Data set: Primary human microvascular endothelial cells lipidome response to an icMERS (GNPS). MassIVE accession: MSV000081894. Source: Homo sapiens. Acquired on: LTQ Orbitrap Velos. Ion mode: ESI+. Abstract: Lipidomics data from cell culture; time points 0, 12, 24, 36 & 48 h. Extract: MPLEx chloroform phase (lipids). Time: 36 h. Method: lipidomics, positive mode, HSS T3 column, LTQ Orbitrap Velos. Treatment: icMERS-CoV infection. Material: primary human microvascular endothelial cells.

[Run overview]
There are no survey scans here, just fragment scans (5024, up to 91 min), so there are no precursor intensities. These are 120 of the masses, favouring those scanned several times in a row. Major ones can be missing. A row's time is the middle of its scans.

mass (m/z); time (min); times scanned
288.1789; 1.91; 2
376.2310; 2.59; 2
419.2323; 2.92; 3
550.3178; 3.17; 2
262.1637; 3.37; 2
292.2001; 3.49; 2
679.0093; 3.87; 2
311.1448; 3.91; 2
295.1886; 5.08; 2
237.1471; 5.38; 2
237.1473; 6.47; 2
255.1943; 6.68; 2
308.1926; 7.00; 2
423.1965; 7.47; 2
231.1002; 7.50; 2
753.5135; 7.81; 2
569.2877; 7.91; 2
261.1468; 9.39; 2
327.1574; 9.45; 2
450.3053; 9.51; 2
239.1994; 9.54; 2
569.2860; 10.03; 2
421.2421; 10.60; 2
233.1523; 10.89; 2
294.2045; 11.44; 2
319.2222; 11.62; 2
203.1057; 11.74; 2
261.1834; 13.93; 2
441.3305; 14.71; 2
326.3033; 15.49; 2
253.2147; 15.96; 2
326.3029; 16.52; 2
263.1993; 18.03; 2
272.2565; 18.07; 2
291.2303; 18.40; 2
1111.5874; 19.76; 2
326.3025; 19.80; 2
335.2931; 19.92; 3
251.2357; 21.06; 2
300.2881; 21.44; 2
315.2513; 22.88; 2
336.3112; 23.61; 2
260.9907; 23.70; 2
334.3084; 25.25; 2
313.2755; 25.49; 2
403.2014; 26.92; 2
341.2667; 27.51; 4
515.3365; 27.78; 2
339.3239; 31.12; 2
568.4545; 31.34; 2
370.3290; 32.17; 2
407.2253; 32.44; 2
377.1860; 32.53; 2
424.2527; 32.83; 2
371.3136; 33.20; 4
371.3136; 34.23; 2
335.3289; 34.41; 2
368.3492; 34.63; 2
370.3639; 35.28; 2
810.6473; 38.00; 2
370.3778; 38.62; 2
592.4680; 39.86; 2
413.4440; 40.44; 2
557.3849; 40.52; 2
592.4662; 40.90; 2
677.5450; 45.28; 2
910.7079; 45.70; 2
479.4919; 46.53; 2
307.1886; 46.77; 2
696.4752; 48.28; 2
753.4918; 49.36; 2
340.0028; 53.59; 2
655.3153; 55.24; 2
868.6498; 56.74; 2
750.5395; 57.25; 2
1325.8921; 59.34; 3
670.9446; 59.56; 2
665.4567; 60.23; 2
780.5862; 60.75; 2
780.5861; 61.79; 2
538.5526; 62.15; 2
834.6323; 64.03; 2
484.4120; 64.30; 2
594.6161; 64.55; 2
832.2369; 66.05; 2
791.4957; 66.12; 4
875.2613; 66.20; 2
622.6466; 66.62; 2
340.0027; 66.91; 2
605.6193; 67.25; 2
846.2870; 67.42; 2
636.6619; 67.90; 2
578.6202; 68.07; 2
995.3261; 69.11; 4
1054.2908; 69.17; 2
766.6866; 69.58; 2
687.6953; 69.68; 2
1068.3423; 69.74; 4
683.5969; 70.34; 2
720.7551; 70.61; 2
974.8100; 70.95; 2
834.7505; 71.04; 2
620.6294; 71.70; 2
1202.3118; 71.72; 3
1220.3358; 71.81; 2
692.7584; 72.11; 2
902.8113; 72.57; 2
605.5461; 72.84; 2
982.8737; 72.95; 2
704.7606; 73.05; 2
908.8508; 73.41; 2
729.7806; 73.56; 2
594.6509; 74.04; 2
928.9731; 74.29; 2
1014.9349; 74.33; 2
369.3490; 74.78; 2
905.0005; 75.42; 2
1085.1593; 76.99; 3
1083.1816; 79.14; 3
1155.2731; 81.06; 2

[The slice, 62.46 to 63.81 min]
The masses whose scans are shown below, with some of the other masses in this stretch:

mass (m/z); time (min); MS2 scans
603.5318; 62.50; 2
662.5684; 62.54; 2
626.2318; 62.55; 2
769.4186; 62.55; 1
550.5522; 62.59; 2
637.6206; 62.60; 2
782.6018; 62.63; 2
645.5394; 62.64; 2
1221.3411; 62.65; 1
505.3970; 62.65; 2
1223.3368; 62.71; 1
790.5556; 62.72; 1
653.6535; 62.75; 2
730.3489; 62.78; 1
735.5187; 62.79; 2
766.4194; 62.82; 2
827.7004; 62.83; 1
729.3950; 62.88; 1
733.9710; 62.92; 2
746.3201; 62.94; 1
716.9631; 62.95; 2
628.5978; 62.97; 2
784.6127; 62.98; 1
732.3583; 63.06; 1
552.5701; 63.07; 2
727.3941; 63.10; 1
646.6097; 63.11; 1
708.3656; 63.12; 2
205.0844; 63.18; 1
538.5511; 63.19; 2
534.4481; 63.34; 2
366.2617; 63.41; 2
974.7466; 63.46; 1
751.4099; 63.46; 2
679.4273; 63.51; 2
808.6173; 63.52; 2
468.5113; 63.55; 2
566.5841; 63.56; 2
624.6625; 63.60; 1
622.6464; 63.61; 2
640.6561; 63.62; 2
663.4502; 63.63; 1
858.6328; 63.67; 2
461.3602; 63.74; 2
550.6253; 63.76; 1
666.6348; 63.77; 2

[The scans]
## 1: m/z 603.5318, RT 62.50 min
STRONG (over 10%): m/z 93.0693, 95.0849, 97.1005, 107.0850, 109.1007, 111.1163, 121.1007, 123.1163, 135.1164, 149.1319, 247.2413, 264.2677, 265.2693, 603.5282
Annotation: Ion formula probably C39H71O4+. A better scan would help confirm this.
Assigned peaks:
- 93.0693: C7H9+
- 95.0849: C7H11+
- 97.1005: C7H13+
- 107.0850: C8H11+
- 109.1007: C8H13+
- 111.1163: C8H15+
- 121.1007: C9H13+
- 123.1163: C9H15+
- 135.1164: C10H15+
- 149.1319: C11H17+
- 247.2413: C18H31+
- 603.5282: C39H71O4+ (precursor)

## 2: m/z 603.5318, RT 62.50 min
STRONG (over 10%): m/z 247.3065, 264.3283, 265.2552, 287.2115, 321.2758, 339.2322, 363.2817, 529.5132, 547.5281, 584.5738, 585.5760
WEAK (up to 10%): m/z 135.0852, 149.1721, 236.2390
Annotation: Ion formula probably C39H71O4+.

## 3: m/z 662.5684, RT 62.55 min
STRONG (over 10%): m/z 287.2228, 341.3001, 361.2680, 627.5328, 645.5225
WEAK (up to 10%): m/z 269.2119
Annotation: The ion is C41H76NO5+. A better scan would help confirm this. Much of the strong signal is not assigned to this ion.

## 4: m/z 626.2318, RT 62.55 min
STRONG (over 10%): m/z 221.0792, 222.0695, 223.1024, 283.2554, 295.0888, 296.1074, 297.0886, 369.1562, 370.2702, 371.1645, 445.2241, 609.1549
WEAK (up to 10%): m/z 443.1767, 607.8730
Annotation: Likely siloxane background ion. A better scan would help confirm this.

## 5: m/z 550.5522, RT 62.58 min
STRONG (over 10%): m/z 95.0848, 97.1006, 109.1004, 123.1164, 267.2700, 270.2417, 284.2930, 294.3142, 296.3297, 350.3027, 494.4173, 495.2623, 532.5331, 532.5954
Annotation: The ion is C36H72NO2+.

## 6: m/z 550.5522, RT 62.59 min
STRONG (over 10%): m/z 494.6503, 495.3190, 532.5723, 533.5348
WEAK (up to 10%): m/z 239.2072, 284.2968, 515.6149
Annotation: The ion is C36H72NO2+. A better scan would help confirm this. Much of the strong signal is not assigned to this ion.

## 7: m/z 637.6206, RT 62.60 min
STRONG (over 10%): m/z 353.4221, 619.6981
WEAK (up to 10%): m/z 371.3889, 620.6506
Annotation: The ion is C40H81N2O3+. A better scan would help confirm this. Much of the strong signal is not assigned to this ion.

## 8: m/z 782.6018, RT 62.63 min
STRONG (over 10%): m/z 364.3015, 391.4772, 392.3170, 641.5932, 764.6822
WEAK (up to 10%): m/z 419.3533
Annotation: The ion is C45H85NO7P+. Class: Glycerophospholipids. A better scan would help confirm this.

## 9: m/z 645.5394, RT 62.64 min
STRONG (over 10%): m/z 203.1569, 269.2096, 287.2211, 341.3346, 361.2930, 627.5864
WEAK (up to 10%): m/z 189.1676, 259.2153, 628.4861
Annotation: Ion formula probably C41H73O5+. A better scan would help confirm this. Much of the strong signal is not assigned to this ion.

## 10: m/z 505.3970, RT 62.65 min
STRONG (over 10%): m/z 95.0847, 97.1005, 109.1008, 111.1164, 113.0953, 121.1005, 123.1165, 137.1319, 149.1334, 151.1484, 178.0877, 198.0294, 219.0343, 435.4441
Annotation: Tentative formulas, best first: C30H53N2O4+, score 0.77. If right, neutral C30H52N2O4, [M+H]+. Assuming C30H53N2O4+: fragment formulas: 151.1484 C11H19+, 137.1319 C10H17+, 123.1165 C9H15+, 121.1005 C9H13+, 113.0953 C7H13O+, 111.1164 C8H15+, 109.1008 C8H13+, 97.1005 C7H13+, 95.0847 C7H11+.

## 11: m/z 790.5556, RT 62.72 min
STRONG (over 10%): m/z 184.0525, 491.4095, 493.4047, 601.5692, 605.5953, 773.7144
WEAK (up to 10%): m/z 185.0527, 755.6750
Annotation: Ion formula probably C42H81NO10P+. A better scan would help confirm this.

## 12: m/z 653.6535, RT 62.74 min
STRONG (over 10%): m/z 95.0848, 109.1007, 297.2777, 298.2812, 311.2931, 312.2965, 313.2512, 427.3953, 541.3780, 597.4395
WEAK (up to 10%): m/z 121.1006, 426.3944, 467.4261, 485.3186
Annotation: Small ions: 121.1006 C9H13+, 109.1007 C8H13+, 95.0848 C7H11+.

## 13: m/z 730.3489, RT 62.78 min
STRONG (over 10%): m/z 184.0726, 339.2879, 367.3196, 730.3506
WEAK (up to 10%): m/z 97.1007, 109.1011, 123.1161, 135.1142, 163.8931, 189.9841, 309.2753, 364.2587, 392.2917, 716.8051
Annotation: Small ions: 123.1161 C9H15+, 109.1011 C8H13+, 97.1007 C7H13+.

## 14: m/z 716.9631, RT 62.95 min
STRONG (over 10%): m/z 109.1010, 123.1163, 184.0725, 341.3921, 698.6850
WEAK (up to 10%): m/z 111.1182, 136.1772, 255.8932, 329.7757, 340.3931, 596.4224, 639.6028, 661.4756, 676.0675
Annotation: Small ions: 123.1163 C9H15+, 109.1010 C8H13+.

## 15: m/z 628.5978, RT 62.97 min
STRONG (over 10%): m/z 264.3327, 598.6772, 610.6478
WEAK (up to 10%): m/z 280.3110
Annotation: The ion is C42H78NO2+. A better scan would help confirm this. Much of the strong signal is not assigned to this ion.

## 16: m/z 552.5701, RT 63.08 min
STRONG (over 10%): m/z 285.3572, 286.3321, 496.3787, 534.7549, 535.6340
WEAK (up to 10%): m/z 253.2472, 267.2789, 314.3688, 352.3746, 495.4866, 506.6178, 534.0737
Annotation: The ion is C36H74NO2+. A better scan would help confirm this.

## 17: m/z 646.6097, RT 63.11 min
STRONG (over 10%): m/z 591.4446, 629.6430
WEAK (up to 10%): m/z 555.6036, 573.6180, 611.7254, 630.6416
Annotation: Ion formula probably C42H80NO3+. A better scan would help confirm this. Much of the strong signal is not assigned to this ion.

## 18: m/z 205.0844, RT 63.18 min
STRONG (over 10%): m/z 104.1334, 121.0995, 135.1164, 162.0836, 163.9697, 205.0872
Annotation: Ion formula probably C12H13O3+. A better scan would help confirm this.

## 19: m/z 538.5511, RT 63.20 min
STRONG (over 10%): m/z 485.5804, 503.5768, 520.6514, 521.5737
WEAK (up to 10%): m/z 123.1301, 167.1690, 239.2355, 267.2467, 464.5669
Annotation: Likely inorganic or metal-containing ion.

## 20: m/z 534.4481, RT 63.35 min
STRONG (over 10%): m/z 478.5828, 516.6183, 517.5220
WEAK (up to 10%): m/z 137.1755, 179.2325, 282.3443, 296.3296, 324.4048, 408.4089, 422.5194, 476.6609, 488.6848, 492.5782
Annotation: The ion is C33H60NO4+. A better scan would help confirm this.

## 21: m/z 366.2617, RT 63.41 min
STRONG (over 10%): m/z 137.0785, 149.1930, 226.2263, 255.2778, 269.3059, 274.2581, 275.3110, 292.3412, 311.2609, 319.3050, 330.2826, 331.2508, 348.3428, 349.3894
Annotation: Ion formula probably C21H36NO4+. A better scan would help confirm this.

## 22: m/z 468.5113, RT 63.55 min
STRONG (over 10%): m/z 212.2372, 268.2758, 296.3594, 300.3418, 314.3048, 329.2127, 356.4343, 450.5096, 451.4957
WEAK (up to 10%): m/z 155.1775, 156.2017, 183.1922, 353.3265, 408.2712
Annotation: Ion formula probably C31H66NO+. Much of the strong signal is not assigned to this ion.

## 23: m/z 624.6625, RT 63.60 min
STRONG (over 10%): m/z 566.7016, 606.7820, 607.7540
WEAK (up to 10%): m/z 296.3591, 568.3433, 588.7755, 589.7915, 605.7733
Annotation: The ion is C41H86NO2+. A better scan would help confirm this.

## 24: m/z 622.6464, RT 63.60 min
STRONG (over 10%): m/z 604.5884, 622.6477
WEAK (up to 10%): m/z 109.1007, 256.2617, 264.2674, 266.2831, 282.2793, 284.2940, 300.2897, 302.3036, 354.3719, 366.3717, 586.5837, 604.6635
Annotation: Ion formula probably C41H84NO2+.

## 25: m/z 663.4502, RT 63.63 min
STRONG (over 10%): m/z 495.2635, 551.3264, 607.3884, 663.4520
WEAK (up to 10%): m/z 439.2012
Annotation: Likely Tris(2,4-di-tert-butylphenyl)phosphate, CC(C)(C)c1ccc(OP(=O)(Oc2ccc(C(C)(C)C)cc2C(C)(C)C)Oc2ccc(C(C)(C)C)cc2C(C)(C)C)c(C(C)(C)C)c1 or a close isomer (C42H63O4P, [M+H]+).
Ranked candidates for C42H63O4P [M+H]+:
- Tris(2,4-di-tert-butylphenyl)phosphate, CC(C)(C)c1ccc(OP(=O)(Oc2ccc(C(C)(C)C)cc2C(C)(C)C)Oc2ccc(C(C)(C)C)cc2C(C)(C)C)c(C(C)(C)C)c1: 0.40
- tris(3,5-ditert-butylphenyl) phosphate, CC(C)(C)c1cc(OP(=O)(Oc2cc(C(C)(C)C)cc(C(C)(C)C)c2)Oc2cc(C(C)(C)C)cc(C(C)(C)C)c2)cc(C(C)(C)C)c1: 0.04
- other: 0.56
Assigned peaks:
- 439.2012: C26H32O4P+
- 495.2635: C30H40O4P+ (C12H24 lost)
- 551.3264: C34H48O4P+ (C8H16 lost)
- 607.3884: C38H56O4P+ (C4H8 lost)
- 663.4520: C42H64O4P+ (precursor)

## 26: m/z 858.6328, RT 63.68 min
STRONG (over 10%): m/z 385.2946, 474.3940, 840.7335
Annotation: The ion is C51H89NO7P+. A better scan would help confirm this.
Assigned peaks:
- 474.3940: C30H52NO3+

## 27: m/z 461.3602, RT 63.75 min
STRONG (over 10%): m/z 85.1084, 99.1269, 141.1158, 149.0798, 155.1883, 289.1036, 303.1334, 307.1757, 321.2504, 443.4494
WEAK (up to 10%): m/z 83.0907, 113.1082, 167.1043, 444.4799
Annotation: The ion is C29H49O4+. A better scan would help confirm this. Much of the strong signal is not assigned to this ion.

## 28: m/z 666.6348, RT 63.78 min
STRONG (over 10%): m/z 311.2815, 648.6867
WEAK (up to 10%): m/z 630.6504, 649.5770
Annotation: Ion formula probably C42H84NO4+. Much of the strong signal is not assigned to this ion.

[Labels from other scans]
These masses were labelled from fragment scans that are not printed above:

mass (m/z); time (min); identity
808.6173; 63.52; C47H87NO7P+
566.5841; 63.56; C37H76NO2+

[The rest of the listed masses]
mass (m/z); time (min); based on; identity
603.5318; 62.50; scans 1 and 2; tentatively C39H71O4+
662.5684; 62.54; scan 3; probably C41H76NO5+ (the spectrum may be mixed)
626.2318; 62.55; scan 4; probably a siloxane background ion
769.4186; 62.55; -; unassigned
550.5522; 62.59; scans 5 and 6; probably C36H72NO2+
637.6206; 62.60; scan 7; probably C40H81N2O3+ (the spectrum may be mixed)
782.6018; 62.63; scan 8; probably C45H85NO7P+
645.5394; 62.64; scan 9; tentatively C41H73O5+ (the spectrum may be mixed)
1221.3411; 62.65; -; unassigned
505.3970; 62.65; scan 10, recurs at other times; unassigned (perhaps background, or a peak's tail)
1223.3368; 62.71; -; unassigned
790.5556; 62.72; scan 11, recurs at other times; tentatively C42H81NO10P+ (perhaps background, or a peak's tail)
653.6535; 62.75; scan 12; unassigned
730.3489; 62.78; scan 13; unassigned
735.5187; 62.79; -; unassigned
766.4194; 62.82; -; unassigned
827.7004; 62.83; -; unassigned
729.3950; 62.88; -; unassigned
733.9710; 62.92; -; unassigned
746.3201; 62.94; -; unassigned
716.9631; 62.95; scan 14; unassigned
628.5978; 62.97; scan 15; probably C42H78NO2+ (the spectrum may be mixed)
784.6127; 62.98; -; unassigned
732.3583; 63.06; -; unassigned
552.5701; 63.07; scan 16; probably C36H74NO2+
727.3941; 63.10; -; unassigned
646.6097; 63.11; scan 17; tentatively C42H80NO3+ (the spectrum may be mixed)
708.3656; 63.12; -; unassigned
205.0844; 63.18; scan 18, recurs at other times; tentatively C12H13O3+ (perhaps background, or a peak's tail)
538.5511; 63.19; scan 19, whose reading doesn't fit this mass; unassigned
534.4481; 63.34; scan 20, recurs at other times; probably C33H60NO4+ (perhaps background, or a peak's tail)
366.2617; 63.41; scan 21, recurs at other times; tentatively C21H36NO4+ (perhaps background, or a peak's tail)
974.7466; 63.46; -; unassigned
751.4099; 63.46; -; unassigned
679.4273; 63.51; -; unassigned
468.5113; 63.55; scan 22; tentatively C31H66NO+ (the spectrum may be mixed)
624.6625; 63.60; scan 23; probably C41H86NO2+
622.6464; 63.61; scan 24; tentatively C41H84NO2+
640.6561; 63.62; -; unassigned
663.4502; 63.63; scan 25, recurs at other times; likely Tris(2,4-di-tert-butylphenyl)phosphate or an isomer, C42H63O4P [M+H]+, usually a lab contaminant (perhaps background, or a peak's tail)
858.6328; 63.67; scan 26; probably C51H89NO7P+
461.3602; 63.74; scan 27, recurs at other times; probably C29H49O4+ (the spectrum may be mixed) (perhaps background, or a peak's tail)
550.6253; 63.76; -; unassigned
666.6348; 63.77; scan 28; tentatively C42H84NO4+ (the spectrum may be mixed)